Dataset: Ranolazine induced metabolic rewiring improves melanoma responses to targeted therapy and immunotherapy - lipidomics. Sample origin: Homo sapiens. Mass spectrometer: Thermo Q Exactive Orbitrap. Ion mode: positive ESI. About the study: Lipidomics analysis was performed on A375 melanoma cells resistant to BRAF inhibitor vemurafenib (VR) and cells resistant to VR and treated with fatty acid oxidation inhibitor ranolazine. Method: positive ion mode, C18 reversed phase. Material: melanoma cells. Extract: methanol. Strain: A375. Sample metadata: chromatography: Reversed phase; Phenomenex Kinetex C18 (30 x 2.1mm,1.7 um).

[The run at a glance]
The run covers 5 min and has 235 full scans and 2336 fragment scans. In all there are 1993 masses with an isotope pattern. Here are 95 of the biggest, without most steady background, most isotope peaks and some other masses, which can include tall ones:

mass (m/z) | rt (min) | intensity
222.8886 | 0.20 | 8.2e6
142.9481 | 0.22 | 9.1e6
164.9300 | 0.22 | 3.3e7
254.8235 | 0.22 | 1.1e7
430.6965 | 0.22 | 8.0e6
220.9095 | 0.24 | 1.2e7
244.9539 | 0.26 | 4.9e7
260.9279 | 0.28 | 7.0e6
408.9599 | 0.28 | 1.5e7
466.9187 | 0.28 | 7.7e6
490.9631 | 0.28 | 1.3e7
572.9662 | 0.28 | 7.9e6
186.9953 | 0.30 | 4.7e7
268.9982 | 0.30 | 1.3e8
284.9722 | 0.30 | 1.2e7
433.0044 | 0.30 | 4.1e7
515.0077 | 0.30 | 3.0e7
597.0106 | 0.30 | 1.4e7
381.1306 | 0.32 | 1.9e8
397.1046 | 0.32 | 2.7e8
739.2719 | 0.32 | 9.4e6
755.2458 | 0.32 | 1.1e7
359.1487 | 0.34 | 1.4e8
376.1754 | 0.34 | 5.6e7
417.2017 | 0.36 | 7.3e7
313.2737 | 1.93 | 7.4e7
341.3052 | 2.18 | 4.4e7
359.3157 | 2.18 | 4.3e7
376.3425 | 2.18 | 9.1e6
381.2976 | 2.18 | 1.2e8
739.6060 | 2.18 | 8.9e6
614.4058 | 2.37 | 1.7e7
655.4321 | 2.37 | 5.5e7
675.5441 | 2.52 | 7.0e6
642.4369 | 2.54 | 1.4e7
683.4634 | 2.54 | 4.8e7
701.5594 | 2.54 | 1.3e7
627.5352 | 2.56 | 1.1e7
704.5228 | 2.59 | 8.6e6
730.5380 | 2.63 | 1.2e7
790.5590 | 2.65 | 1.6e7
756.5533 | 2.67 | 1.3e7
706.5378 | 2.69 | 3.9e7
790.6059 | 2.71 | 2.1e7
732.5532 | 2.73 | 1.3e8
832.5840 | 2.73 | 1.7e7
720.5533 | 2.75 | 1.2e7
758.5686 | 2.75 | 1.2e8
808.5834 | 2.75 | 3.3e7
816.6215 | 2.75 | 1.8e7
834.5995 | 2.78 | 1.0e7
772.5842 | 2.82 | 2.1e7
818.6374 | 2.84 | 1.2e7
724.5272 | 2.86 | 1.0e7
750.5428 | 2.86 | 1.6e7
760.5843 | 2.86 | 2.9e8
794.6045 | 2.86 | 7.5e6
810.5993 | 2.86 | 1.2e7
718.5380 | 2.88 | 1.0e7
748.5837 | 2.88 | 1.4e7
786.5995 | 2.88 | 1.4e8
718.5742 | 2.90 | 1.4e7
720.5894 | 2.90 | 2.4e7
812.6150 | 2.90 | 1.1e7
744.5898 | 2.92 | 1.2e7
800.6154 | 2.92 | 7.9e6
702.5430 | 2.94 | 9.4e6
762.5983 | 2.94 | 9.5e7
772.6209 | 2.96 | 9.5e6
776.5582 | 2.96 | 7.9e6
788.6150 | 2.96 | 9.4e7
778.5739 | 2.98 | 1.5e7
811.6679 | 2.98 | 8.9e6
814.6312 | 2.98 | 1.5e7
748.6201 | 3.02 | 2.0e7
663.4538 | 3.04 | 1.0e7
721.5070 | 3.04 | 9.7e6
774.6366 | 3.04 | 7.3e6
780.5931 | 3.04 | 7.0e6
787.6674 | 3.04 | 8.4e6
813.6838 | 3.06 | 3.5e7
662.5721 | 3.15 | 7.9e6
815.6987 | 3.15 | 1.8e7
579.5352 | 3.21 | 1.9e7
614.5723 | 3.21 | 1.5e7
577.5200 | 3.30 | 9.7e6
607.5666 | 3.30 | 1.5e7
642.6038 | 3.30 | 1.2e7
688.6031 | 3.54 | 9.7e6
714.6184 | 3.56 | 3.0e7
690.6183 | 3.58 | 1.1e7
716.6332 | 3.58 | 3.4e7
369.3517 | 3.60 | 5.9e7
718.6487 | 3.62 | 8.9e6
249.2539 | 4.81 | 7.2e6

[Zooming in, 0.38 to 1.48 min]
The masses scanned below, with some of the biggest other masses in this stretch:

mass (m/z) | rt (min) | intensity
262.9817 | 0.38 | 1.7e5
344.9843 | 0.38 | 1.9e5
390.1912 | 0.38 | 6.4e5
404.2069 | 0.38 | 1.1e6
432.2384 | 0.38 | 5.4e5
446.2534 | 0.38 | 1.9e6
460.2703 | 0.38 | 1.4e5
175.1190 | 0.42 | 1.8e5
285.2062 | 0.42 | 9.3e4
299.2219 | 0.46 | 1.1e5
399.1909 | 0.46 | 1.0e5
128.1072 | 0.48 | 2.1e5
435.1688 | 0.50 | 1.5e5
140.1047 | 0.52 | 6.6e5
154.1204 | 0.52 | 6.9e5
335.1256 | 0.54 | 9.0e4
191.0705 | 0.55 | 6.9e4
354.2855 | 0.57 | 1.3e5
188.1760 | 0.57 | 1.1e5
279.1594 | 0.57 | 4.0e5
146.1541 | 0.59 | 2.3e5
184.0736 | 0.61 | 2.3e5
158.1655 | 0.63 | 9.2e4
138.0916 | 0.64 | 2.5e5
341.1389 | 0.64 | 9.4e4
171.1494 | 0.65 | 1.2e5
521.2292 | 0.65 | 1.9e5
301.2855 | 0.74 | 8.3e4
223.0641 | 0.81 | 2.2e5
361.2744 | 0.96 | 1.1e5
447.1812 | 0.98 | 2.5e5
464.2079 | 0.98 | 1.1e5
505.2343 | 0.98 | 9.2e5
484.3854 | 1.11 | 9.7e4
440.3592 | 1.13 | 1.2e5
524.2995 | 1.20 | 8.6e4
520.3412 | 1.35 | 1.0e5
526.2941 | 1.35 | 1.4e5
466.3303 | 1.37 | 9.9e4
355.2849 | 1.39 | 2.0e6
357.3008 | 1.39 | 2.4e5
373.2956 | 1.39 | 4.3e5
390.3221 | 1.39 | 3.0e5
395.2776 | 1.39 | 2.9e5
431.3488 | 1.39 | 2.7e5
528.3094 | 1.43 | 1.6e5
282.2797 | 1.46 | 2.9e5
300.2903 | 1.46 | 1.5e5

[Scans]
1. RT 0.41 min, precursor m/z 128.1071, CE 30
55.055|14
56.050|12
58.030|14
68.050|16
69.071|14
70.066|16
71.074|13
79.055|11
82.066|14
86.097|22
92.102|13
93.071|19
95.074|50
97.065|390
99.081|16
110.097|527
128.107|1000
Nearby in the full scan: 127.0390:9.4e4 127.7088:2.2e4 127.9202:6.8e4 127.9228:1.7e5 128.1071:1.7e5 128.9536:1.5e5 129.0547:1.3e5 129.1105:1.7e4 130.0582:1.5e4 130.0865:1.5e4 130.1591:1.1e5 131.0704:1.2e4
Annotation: C7H14NO+; most likely C7H13NO as [M+H]+. No structure assigned.
Possible structures for C7H13NO [M+H]+ (probability): 5-methyliminohexan-2-one, CN=C(C)CCC(C)=O: 0.21; something else: 0.79
Annotated peaks: 128.107: C7H14NO+ (precursor); 110.097: C7H12N+; 97.065: C6H9O+; 86.097: C5H12N+

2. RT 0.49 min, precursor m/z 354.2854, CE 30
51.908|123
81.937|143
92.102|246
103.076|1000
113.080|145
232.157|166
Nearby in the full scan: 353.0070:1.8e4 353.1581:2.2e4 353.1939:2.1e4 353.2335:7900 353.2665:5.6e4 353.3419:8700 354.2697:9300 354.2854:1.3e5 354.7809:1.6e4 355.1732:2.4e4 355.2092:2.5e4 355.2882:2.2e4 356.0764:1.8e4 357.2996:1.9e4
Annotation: Best ion formula, uncertain: C17H40NO6+. Class: Organooxygen compounds. This scan alone may not settle the call.
Possible structures for C17H36O6 [M+NH4]+ (probability): CCCCCCOCCOCCOCCOCCOCCOC: 0.14; something else: 0.86
Annotated peaks: 103.076: C5H11O2+

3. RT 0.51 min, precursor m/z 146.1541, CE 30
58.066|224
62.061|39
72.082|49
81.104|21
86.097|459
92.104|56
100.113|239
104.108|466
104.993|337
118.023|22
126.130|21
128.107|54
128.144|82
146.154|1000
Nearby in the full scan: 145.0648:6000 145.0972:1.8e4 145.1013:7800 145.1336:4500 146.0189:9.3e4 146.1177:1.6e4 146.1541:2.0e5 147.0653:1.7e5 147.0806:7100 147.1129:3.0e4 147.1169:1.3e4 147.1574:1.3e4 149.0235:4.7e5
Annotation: C8H20NO+; most likely C8H19NO as [M+H]+. No structure assigned. Class: Organonitrogen compounds.
Possible structures for C8H19NO [M+H]+ (probability): N-ethyl-N-propylpropan-1-amine oxide, CCC[N+]([O-])(CC)CCC: 0.31; CCCC[N+](C)([O-])CCC (in silico): 0.06; something else: 0.63
Annotated peaks: 146.154: C8H20NO+ (precursor); 128.144: C8H18N+; 104.108: C5H14NO+; 100.113: C6H14N+; 86.097: C5H12N+; 72.082: C4H10N+; 62.061: C2H8NO+; 58.066: C3H8N+

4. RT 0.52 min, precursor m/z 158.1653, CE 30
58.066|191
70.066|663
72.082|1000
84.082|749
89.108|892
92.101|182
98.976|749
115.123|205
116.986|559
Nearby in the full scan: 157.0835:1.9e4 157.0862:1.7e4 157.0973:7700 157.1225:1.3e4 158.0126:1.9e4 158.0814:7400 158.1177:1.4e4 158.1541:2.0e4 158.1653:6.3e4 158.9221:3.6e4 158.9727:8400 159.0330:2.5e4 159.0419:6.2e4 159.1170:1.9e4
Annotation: C8H20N3+; most likely C8H19N3 as [M+H]+. No structure assigned.
Possible structures for C8H19N3 [M+H]+ (probability): N'-[3-(aziridin-1-yl)propyl]propane-1,3-diamine, NCCCNCCCN1CC1: 0.20; NCC=CCNCCCCN (in silico): 0.12; something else: 0.68
Annotated peaks: 115.123: C6H15N2+; 89.108: C4H13N2+; 84.082: C5H10N+; 72.082: C4H10N+; 70.066: C4H8N+; 58.066: C3H8N+

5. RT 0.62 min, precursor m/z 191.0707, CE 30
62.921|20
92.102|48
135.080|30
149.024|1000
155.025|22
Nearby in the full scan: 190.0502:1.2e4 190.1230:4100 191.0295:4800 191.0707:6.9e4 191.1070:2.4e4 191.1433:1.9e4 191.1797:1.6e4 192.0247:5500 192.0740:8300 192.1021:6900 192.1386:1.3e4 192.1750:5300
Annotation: Ion formula C11H11O3+; adduct and structure open.
Possible structures for C11H12O4 [M+H-H2O]+ (probability): 2-propoxycarbonylbenzoic acid, CCCOC(=O)c1ccccc1C(=O)O: 0.19; something else: 0.81
Annotated peaks: 149.024: C8H5O3+

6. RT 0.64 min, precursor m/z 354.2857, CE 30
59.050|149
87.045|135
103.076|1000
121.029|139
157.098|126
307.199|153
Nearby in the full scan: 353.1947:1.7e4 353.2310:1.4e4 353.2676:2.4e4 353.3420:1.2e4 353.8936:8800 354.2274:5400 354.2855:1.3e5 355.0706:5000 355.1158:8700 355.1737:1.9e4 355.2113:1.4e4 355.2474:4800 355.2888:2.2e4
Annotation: C17H40NO6+; most likely C17H36O6 as [M+NH4]+. No structure assigned. Class: Organooxygen compounds.
Possible structures for C17H36O6 [M+NH4]+ (probability): CCCCOCCOCCOCOCCOCCOCCCC: 0.32; something else: 0.68
Annotated peaks: 103.076: C5H11O2+; 87.045: C4H7O2+; 59.050: C3H7O+

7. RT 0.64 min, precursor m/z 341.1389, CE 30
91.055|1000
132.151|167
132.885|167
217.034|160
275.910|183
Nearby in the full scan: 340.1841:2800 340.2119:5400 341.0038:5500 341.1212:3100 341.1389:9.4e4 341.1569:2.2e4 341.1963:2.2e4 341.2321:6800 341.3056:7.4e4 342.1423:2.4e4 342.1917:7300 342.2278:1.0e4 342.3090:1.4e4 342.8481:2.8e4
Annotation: Best ion formula, uncertain: C20H21O5+. The spectrum may be mixed.
Annotated peaks: 91.055: C7H7+

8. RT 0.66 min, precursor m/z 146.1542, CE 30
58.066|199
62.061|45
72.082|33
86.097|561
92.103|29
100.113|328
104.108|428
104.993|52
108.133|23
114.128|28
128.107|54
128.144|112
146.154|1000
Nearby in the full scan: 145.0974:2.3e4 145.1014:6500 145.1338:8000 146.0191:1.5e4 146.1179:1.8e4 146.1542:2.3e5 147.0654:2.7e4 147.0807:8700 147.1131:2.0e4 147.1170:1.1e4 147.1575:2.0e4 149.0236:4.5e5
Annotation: C8H20NO+; most likely C8H19NO as [M+H]+. No structure assigned. Class: Organonitrogen compounds.
Possible structures for C8H19NO [M+H]+ (probability): N-ethyl-N-propylpropan-1-amine oxide, CCC[N+]([O-])(CC)CCC: 0.31; CCCC[N+](C)([O-])CCC (in silico): 0.06; something else: 0.63
Annotated peaks: 146.154: C8H20NO+ (precursor); 128.144: C8H18N+; 114.128: C7H16N+; 104.108: C5H14NO+; 100.113: C6H14N+; 86.097: C5H12N+; 72.082: C4H10N+; 62.061: C2H8NO+; 58.066: C3H8N+

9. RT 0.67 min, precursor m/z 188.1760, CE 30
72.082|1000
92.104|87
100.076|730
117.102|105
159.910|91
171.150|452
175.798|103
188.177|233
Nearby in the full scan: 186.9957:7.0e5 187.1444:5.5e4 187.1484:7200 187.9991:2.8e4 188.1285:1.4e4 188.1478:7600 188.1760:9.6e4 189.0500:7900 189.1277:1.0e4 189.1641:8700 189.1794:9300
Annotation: [M+H]+ of C9H21N3O; best candidate, uncertain: N1-Acetylspermidine, CC(=O)NCCCNCCCCN. Class: Carboximidic acids and derivatives.
Possible structures for C9H21N3O [M+H]+ (probability): N1-Acetylspermidine, CC(=O)NCCCNCCCCN: 0.51; N8-Acetylspermidine, CC(=O)NCCCCNCCCN: 0.06; something else: 0.43
Annotated peaks: 188.177: C9H22N3O+ (precursor); 171.150: C9H19N2O+; 117.102: C5H13N2O+; 100.076: C5H10NO+; 72.082: C4H10N+

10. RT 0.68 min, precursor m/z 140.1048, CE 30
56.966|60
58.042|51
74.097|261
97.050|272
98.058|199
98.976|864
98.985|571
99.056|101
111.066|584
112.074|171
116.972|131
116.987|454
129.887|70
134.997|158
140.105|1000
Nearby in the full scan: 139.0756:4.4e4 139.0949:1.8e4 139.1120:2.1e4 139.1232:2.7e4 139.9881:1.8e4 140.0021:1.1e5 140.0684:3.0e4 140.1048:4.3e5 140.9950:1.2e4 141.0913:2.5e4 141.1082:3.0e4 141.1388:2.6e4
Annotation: Precursor loses C2H4 to 112.074, C3H6 to 98.058. By mass alone: 74.097 C4H12N+. Formula: undetermined. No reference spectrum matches.

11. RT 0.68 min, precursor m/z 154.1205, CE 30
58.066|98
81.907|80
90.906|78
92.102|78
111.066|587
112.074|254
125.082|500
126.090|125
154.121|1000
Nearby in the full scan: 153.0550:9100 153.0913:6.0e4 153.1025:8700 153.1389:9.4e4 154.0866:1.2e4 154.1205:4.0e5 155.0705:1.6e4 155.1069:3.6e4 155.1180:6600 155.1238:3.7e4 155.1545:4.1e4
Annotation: Best ion formula, uncertain: C7H17NNaO+.
Possible structures for C7H17NO [M+Na]+ (probability): N,N-diethylpropan-2-amine oxide, CC[N+]([O-])(CC)C(C)C: 0.26; N,N-diethylpropan-1-amine oxide, CCC[N+]([O-])(CC)CC (in silico): 0.07; something else: 0.67
Annotated peaks: 154.121: C7H17NNaO+ (precursor); 126.090: C5H13NNaO+; 112.074: C4H11NNaO+; 58.066: C3H8N+

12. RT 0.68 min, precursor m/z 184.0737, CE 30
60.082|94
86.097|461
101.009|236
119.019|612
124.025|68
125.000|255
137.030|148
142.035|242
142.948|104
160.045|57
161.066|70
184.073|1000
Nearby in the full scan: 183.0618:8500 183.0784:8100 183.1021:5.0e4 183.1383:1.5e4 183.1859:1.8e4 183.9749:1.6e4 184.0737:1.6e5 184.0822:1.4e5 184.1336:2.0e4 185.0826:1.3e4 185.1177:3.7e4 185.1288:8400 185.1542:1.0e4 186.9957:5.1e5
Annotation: Ion formula C5H15NO4P+; adduct and structure open. The spectrum may be mixed.

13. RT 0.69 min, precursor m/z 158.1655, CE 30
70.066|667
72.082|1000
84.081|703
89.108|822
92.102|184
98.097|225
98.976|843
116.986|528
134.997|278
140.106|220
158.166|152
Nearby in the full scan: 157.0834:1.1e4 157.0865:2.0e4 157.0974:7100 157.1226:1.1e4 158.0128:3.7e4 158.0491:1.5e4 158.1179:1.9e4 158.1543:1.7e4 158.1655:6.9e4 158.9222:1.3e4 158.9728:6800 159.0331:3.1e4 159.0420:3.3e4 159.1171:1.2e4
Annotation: C8H20N3+; most likely C8H19N3 as [M+H]+. No structure assigned.
Possible structures for C8H19N3 [M+H]+ (probability): N'-[3-(aziridin-1-yl)propyl]propane-1,3-diamine, NCCCNCCCN1CC1: 0.20; NCC=CCNCCCCN (in silico): 0.12; something else: 0.68
Annotated peaks: 158.166: C8H20N3+ (precursor); 98.097: C6H12N+; 89.108: C4H13N2+; 84.081: C5H10N+; 72.082: C4H10N+; 70.066: C4H8N+

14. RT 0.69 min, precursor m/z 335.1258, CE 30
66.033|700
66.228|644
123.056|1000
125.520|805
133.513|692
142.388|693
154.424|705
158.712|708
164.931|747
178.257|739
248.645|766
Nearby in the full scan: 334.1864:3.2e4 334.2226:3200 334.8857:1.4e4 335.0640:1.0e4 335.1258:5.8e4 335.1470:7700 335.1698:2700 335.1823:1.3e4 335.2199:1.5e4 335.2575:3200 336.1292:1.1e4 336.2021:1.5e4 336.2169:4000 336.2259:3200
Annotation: Ion formula C19H20NaO4+; adduct and structure open. This ion alone may not settle the call. Much of the strong signal is not assigned to this ion. The spectrum may be mixed.

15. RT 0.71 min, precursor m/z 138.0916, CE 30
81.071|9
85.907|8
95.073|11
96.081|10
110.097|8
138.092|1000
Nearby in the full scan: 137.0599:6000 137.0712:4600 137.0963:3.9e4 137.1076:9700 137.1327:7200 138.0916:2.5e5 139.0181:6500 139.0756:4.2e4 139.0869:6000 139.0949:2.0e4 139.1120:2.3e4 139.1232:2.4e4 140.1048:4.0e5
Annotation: Ion formula C8H12NO+; adduct and structure open.
Possible structures for C8H11NO [M+H]+ (probability): 1-(3,3-dimethylpyrrol-2-yl)ethanone, CC(=O)C1=NC=CC1(C)C: 0.14; 1-methyl-3,3a,4,5-tetrahydrocyclopenta[b]pyrrol-2-one, CN1C(=O)CC2CCC=C21: 0.09; something else: 0.77
Annotated peaks: 138.092: C8H12NO+ (precursor); 110.097: C7H12N+; 96.081: C6H10N+

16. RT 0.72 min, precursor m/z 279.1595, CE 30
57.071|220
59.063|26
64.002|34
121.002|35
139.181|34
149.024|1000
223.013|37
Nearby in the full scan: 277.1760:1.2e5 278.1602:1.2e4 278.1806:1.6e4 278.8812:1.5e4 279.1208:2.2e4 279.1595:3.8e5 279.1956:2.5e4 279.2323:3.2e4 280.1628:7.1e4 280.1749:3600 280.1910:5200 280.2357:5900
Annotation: Tentatively Dibutyl phthalate, CCCCOC(=O)c1ccccc1C(=O)OCCCC or a related isomer (C16H22O4, [M+H]+). Class: Benzene and substituted derivatives.
Annotated peaks: 149.024: C8H5O3+; 57.071: C4H9+

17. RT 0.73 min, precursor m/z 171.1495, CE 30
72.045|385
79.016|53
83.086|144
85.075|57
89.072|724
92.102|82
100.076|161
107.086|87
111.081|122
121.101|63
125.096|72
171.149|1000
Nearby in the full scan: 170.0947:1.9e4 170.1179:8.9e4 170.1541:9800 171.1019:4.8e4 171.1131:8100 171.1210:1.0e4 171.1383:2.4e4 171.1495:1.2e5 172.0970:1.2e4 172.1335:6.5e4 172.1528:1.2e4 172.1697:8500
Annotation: Ion formula C9H19N2O+; adduct and structure open.
Annotated peaks: 171.149: C9H19N2O+ (precursor); 125.096: C8H13O+; 111.081: C7H11O+; 107.086: C8H11+; 100.076: C5H10NO+; 89.072: C3H9N2O+; 83.086: C6H11+; 72.045: C3H6NO+

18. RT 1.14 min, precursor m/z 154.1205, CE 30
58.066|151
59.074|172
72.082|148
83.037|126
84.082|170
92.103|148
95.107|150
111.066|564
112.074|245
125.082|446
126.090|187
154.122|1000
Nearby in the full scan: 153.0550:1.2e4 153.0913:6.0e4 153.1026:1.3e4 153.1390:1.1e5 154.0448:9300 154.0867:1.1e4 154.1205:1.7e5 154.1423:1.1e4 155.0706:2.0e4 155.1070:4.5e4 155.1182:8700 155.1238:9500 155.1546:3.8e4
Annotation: Best ion formula, uncertain: C7H17NNaO+. This scan alone may not settle the call.
Possible structures for C7H17NO [M+Na]+ (probability): N,N-diethylpropan-2-amine oxide, CC[N+]([O-])(CC)C(C)C: 0.18; N,N-diethylpropan-1-amine oxide, CCC[N+]([O-])(CC)CC (in silico): 0.05; something else: 0.77
Annotated peaks: 154.122: C7H17NNaO+ (precursor); 126.090: C5H13NNaO+; 112.074: C4H11NNaO+; 84.082: C5H10N+; 72.082: C4H10N+; 58.066: C3H8N+

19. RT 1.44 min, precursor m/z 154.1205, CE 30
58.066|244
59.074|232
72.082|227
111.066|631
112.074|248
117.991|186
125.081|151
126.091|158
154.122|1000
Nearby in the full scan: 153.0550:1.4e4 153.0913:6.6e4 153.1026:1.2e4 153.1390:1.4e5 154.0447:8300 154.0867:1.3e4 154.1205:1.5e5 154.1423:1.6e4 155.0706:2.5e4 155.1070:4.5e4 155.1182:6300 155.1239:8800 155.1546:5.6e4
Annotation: Best ion formula, uncertain: C7H17NNaO+. This scan alone may not settle the call.
Possible structures for C7H17NO [M+Na]+ (probability): N,N-diethylpropan-2-amine oxide, CC[N+]([O-])(CC)C(C)C: 0.18; N,N-diethylpropan-1-amine oxide, CCC[N+]([O-])(CC)CC (in silico): 0.05; something else: 0.77
Annotated peaks: 154.122: C7H17NNaO+ (precursor); 112.074: C4H11NNaO+; 72.082: C4H10N+; 58.066: C3H8N+

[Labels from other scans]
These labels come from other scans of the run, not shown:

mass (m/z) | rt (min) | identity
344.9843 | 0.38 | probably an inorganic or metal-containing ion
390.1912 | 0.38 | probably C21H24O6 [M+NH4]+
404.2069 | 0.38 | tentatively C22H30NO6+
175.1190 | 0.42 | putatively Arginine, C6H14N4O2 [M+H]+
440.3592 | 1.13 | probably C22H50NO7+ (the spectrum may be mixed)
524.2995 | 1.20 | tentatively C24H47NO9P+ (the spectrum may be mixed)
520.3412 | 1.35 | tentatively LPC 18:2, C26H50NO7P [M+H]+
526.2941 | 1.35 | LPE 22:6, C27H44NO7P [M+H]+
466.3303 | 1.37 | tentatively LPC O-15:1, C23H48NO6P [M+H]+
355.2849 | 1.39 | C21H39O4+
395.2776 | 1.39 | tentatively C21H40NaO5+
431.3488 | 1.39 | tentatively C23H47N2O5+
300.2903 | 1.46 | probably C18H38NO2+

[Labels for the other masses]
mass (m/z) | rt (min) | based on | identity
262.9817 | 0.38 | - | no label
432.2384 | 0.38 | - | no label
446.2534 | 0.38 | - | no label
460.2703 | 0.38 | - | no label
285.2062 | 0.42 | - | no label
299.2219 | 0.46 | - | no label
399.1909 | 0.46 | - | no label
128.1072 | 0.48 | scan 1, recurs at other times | probably C7H13NO [M+H]+ (perhaps background, or a peak's tail)
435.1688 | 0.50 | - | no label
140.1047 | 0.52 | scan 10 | no label
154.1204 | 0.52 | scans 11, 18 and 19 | tentatively C7H17NNaO+
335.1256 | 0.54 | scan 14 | probably C19H20NaO4+ (the spectrum may be mixed)
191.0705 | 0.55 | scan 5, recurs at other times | C11H11O3+ (perhaps background, or a peak's tail)
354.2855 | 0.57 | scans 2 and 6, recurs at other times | probably C17H36O6 [M+NH4]+ (perhaps background, or a peak's tail)
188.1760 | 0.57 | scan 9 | tentatively N1-Acetylspermidine, C9H21N3O [M+H]+
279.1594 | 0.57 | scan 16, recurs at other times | tentatively Dibutyl phthalate or an isomer, C16H22O4 [M+H]+, usually a lab contaminant (perhaps background, or a peak's tail)
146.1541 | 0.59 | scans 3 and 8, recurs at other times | probably C8H19NO [M+H]+ (perhaps background, or a peak's tail)
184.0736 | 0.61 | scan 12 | probably C5H15NO4P+ (the spectrum may be mixed)
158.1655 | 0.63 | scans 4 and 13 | probably C8H19N3 [M+H]+
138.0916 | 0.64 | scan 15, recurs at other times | C8H12NO+ (perhaps background, or a peak's tail)
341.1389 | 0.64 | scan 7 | tentatively C20H21O5+ (the spectrum may be mixed)
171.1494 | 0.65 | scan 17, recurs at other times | C9H19N2O+ (perhaps background, or a peak's tail)
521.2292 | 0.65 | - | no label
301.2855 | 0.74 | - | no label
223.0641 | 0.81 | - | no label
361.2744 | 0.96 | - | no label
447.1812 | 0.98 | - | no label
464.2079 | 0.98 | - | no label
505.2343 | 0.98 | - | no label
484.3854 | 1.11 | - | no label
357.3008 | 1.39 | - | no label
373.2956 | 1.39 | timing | probably [M+H]+ of the molecule that gives 395.2776 (tentatively C21H40O5)
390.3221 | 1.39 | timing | probably [M+NH4]+ of the molecule that gives 395.2776 (tentatively C21H40O5)
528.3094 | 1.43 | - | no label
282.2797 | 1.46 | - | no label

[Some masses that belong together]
- At 1.39 min, 3 masses probably come from one molecule, C21H40O5: 395.2776 [M+Na]+, 373.2956 [M+H]+ and 390.3221 [M+NH4]+.